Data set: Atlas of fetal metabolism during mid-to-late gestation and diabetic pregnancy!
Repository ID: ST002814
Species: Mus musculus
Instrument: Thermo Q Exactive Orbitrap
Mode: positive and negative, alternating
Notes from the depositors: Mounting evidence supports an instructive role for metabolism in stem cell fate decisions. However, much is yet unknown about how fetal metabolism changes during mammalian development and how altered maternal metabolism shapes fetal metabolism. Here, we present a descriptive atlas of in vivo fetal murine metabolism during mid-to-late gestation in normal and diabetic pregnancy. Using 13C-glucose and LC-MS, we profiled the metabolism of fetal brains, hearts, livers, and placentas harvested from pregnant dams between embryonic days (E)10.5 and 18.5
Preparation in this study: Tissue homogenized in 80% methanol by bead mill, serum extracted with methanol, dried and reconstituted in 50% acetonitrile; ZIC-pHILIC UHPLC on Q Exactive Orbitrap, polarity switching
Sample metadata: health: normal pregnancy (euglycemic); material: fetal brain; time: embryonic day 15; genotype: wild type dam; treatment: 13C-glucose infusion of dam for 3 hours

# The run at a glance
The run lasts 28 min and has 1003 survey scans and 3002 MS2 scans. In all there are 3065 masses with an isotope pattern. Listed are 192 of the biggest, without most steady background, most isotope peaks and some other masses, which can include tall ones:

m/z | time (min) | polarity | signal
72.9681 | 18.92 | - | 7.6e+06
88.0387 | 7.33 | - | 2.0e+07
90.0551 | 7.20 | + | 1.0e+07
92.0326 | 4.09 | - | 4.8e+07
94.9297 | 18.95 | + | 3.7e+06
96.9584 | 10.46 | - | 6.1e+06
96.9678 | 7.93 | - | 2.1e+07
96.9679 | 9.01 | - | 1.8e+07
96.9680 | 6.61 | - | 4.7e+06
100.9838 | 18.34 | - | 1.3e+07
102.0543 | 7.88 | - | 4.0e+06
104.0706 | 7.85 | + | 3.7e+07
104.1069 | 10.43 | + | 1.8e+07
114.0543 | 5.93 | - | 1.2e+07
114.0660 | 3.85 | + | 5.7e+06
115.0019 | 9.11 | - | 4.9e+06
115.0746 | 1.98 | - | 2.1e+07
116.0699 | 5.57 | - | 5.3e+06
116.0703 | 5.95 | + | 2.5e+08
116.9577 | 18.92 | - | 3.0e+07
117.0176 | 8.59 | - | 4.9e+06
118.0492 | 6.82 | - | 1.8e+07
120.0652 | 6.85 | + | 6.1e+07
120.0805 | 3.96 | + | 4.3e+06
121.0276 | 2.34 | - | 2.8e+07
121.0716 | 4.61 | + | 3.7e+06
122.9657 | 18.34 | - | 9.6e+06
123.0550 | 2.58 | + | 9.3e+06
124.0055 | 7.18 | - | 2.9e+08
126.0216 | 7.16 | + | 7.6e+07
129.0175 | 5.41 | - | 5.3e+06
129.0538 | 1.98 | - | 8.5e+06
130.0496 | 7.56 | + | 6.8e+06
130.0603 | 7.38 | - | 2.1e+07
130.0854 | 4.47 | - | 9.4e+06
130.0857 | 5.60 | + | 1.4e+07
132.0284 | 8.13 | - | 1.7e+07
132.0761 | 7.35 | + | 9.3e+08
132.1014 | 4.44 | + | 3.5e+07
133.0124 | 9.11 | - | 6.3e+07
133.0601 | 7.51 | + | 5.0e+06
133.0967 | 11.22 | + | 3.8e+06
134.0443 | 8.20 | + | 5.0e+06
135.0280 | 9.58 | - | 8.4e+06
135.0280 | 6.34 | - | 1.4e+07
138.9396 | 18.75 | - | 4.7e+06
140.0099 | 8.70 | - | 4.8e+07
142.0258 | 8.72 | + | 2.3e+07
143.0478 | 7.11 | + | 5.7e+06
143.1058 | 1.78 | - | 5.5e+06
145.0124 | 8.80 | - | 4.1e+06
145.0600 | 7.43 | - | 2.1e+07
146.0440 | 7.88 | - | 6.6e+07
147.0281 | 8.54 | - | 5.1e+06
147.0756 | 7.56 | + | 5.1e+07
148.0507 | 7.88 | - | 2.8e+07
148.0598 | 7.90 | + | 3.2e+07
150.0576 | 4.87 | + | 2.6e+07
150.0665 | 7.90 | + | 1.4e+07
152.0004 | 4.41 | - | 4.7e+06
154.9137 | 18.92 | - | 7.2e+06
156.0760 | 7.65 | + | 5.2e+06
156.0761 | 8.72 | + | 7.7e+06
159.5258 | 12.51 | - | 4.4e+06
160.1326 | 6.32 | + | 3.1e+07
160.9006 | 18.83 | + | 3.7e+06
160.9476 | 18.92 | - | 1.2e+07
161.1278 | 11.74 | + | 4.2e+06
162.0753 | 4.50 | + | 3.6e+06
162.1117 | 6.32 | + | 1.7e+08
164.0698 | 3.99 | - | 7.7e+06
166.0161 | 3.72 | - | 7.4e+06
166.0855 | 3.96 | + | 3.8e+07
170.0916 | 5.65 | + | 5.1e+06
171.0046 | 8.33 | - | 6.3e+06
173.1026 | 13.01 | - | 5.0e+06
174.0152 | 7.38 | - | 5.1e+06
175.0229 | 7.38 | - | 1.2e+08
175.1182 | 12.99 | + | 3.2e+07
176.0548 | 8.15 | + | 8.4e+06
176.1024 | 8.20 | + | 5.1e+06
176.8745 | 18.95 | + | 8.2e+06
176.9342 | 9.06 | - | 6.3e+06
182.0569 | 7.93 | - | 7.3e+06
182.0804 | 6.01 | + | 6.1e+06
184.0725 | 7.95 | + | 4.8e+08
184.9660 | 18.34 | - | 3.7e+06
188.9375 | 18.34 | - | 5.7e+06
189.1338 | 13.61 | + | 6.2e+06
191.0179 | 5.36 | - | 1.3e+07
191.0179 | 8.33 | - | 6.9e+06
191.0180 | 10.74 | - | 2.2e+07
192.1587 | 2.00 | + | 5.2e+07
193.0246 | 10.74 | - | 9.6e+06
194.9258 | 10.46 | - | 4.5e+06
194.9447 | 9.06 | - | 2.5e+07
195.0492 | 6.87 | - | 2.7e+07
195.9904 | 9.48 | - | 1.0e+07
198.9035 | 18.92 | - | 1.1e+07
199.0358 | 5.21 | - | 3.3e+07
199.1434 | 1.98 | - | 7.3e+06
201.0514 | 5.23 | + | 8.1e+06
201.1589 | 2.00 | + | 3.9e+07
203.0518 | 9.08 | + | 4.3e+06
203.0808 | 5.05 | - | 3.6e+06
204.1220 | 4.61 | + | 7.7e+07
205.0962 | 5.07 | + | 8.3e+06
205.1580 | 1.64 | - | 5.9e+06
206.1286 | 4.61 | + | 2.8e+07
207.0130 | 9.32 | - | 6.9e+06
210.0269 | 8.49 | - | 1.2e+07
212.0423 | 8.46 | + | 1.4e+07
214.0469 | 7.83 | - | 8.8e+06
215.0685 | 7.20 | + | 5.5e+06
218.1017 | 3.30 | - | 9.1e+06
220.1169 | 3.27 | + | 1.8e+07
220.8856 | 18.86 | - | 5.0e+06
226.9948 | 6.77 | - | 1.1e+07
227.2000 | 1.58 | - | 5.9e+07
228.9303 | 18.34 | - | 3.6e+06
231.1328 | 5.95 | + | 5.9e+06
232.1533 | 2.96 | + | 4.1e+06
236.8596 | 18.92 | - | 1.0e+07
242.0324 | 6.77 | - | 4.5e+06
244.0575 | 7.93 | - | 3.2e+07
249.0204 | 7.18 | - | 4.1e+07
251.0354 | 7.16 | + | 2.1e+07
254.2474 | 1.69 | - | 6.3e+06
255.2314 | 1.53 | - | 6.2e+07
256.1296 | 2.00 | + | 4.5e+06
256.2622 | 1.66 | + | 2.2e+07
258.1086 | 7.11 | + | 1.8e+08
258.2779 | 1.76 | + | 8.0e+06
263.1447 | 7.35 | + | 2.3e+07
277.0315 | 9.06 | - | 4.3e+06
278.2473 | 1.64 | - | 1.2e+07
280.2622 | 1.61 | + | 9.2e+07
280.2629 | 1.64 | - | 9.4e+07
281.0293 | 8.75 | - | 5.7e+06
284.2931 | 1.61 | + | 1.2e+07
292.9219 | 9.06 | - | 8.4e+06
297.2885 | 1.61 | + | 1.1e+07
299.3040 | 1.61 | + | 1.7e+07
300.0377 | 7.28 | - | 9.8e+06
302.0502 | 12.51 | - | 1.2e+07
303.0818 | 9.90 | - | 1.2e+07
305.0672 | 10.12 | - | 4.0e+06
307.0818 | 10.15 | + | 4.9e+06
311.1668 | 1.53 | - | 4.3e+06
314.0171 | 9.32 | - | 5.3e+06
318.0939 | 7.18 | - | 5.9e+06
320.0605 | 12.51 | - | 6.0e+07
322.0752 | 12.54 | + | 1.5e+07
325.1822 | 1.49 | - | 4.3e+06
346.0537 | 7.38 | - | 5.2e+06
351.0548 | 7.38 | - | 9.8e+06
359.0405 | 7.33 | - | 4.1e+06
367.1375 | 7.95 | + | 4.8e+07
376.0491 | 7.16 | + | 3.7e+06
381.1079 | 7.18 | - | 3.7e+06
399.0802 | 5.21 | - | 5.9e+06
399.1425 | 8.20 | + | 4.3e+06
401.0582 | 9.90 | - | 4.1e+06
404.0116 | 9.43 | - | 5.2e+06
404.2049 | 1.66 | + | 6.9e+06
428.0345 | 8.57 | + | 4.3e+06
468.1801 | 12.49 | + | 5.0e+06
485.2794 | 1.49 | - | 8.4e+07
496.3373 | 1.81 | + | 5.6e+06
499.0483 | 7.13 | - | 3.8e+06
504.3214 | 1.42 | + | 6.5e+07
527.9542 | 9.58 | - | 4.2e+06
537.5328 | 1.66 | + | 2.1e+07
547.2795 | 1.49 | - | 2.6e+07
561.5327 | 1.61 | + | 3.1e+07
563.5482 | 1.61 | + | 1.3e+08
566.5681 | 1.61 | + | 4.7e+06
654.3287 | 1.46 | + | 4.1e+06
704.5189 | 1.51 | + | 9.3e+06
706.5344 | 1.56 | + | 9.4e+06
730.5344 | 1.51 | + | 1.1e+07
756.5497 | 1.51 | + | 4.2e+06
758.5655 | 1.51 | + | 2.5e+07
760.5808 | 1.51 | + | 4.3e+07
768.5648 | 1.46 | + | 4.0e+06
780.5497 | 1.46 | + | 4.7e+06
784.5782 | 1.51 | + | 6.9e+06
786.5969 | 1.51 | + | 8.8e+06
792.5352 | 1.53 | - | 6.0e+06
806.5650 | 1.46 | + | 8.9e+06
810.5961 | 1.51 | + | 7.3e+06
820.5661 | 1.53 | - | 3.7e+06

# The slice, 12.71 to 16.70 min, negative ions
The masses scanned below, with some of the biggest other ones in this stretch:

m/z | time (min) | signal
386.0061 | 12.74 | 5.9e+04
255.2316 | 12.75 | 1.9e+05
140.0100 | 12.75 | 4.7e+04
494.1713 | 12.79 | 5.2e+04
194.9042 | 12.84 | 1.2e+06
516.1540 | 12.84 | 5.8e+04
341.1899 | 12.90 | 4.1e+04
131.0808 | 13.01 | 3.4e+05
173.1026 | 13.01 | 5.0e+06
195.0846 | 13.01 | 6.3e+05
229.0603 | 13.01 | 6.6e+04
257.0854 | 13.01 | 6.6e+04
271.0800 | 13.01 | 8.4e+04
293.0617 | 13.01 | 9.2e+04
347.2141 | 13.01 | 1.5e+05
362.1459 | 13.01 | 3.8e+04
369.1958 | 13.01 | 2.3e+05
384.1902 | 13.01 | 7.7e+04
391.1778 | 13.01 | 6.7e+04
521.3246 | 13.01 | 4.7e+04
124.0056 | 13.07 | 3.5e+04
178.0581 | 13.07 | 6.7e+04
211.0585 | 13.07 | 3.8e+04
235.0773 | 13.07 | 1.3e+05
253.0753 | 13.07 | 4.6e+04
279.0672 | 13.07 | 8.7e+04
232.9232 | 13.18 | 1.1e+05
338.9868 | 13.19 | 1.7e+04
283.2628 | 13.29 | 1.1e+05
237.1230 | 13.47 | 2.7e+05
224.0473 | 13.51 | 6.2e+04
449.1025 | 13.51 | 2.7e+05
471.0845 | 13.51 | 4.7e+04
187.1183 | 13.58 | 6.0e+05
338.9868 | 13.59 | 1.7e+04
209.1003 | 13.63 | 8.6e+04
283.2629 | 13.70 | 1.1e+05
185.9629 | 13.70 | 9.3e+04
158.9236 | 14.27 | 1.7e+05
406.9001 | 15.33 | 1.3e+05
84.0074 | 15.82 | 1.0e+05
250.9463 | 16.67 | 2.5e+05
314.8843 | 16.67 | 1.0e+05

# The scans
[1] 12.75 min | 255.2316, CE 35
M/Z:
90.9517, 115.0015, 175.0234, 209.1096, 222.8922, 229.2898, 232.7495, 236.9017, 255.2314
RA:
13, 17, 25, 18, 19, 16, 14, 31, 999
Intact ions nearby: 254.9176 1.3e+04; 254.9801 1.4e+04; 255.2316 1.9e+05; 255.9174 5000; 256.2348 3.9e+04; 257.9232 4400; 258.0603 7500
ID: Tentative composition C16H31O2-.

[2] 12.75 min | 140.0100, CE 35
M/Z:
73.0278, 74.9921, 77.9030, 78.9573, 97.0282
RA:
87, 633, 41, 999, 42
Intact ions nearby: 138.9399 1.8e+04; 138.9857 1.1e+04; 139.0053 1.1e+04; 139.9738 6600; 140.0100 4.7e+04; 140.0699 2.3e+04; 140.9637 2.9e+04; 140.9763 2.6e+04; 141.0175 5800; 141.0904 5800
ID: Tentative composition C4H2N3O3-. Possibly formed in the source. Much of the strong signal is not assigned to this ion.

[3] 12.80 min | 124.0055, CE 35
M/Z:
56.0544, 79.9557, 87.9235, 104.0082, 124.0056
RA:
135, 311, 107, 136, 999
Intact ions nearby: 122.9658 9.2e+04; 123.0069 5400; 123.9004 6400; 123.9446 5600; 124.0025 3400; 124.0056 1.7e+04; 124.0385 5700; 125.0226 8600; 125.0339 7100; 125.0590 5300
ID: Reads as inorganic or metal-containing ion. This scan alone may not settle the call. The spectrum may be mixed.

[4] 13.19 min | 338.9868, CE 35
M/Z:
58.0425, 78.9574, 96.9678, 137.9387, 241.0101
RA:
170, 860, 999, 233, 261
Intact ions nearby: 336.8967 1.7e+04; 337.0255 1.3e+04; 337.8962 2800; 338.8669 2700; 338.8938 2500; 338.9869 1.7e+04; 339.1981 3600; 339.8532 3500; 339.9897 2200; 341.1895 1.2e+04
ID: The ion is C6H13O12P2-. Much of the strong signal is not assigned to this ion.

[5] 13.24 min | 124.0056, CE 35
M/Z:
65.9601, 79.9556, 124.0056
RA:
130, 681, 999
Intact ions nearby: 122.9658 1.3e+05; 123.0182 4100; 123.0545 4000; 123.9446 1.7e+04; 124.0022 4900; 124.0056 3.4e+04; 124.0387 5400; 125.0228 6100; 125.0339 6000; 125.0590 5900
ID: Reads as inorganic or metal-containing ion. This scan alone may not settle the call.

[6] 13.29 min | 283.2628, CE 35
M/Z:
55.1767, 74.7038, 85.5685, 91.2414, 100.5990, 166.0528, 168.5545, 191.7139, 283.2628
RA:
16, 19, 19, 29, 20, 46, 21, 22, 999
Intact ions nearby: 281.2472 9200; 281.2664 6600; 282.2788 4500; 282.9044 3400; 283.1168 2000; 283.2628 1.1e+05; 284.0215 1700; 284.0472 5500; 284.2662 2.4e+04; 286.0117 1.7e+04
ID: The ion is C18H35O2-. This scan alone may not settle the call.

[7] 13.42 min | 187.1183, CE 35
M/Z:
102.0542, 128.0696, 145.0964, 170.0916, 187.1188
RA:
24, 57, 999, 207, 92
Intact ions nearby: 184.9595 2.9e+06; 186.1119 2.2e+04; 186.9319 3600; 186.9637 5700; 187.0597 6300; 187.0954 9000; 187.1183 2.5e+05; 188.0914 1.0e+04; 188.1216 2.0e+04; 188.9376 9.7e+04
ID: Tentatively Homoarginine, N=C(N)NCCCCC(N)C(=O)O (C7H16N4O2, [M-H]-). Much of the strong signal is not assigned to this ion.

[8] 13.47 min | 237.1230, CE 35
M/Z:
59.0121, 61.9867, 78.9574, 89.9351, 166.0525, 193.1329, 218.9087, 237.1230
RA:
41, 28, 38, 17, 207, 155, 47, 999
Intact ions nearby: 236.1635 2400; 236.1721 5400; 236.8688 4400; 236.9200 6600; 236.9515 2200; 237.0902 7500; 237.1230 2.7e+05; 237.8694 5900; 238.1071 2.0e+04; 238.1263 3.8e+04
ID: Tentative composition C12H17N2O3-. This scan alone may not settle the call.

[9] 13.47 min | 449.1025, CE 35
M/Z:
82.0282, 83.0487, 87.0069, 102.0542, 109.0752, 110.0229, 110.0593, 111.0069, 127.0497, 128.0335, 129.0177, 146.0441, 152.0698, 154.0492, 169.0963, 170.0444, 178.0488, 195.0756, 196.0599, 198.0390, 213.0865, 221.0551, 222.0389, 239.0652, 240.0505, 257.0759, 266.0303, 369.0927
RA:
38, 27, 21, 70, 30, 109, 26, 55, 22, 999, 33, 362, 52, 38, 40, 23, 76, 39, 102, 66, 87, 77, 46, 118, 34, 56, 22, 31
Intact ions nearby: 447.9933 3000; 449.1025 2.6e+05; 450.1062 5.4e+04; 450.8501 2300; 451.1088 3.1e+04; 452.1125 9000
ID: Tentative composition C16H21N2O13-.

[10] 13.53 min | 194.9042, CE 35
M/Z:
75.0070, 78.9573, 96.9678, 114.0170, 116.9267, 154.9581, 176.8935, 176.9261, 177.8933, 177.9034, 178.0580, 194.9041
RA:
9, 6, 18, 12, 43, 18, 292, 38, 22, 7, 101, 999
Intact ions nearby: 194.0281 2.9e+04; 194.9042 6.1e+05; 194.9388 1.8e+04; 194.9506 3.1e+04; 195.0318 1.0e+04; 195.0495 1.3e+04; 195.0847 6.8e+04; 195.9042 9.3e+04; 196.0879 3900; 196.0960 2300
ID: Reads as inorganic or metal-containing ion.

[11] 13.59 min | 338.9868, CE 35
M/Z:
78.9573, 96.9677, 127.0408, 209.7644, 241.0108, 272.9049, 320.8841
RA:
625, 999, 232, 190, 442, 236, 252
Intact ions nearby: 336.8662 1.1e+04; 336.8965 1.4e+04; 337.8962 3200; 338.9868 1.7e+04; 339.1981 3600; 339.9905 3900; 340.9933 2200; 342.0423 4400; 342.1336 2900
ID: Mass differences fit H3PO4 to 241.0108. By mass alone: 127.0408 C6H7O3-.

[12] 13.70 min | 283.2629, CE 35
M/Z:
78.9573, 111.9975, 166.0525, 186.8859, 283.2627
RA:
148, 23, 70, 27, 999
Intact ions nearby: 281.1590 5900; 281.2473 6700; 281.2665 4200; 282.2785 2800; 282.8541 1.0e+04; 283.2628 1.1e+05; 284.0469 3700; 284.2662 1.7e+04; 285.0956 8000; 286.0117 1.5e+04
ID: The ion is C18H35O2-.

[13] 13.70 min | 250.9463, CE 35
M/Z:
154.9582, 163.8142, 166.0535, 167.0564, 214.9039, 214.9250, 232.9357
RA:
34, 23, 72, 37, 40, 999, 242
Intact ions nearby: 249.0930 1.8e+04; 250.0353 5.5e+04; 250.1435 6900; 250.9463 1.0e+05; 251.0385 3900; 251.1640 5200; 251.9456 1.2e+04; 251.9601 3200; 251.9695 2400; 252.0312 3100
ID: Reads as inorganic or metal-containing ion.

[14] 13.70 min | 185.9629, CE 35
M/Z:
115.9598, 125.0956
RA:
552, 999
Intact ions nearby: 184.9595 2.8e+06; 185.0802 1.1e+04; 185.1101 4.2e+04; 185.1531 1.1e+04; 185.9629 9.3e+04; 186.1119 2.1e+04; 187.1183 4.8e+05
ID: Reads as inorganic or metal-containing ion. This scan alone may not settle the call.

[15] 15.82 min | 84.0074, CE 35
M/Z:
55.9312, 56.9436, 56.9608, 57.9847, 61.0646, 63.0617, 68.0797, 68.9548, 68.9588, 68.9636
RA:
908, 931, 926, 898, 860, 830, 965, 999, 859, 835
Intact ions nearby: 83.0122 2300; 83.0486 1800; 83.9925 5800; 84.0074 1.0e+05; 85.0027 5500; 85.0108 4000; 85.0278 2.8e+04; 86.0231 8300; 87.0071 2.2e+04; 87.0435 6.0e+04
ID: Reads as inorganic or metal-containing ion.

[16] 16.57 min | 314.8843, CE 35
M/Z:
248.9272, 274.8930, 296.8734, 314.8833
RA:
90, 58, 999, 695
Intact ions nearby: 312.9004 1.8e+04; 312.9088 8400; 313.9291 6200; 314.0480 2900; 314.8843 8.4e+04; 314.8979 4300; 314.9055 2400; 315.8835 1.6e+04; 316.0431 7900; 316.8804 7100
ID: Reads as inorganic or metal-containing ion. This scan alone may not settle the call.

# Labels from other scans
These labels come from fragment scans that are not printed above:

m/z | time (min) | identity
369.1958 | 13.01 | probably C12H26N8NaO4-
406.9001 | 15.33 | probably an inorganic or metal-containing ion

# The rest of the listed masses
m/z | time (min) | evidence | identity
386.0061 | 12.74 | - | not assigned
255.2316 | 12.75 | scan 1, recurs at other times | tentatively C16H31O2- (perhaps background, or a peak's tail)
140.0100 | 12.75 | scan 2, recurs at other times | tentatively C4H2N3O3- (the spectrum may be mixed) (perhaps background, or a peak's tail)
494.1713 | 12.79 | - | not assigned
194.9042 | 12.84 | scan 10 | probably an inorganic or metal-containing ion
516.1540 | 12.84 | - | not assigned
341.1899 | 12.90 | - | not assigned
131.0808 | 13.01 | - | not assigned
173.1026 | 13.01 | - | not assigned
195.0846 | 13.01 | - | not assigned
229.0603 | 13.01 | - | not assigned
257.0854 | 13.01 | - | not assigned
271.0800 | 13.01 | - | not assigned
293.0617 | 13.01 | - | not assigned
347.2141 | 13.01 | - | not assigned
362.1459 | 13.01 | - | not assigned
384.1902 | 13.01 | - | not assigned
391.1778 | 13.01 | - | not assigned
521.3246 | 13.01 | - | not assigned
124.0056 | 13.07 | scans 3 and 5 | probably an inorganic or metal-containing ion
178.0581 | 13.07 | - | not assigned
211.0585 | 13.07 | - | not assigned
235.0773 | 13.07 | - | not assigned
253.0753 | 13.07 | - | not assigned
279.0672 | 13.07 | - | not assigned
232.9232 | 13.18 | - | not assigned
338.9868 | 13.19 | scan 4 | probably C6H13O12P2- (the spectrum may be mixed)
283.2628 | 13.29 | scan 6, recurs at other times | probably C18H35O2- (perhaps background, or a peak's tail)
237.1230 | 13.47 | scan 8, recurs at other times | tentatively C12H17N2O3- (perhaps background, or a peak's tail)
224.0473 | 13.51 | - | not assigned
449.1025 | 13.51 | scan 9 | tentatively C16H21N2O13-
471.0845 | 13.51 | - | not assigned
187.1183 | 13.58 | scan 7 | tentatively Homoarginine, C7H16N4O2 [M-H]- (the spectrum may be mixed)
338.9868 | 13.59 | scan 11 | not assigned
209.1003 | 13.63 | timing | probably [M+Na-2H]- of the molecule that gives 187.1183 (tentatively Homoarginine)
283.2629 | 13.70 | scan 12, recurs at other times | probably C18H35O2- (perhaps background, or a peak's tail)
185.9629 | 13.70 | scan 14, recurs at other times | probably an inorganic or metal-containing ion (perhaps background, or a peak's tail)
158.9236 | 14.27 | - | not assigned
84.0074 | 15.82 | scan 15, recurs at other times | probably an inorganic or metal-containing ion (perhaps background, or a peak's tail)
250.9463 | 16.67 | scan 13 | probably an inorganic or metal-containing ion
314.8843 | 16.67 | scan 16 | probably an inorganic or metal-containing ion

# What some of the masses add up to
- At 13.58 min, 2 masses probably come from one molecule, tentatively Homoarginine (C7H16N4O2): 187.1183 [M-H]- and 209.1003 [M+Na-2H]-.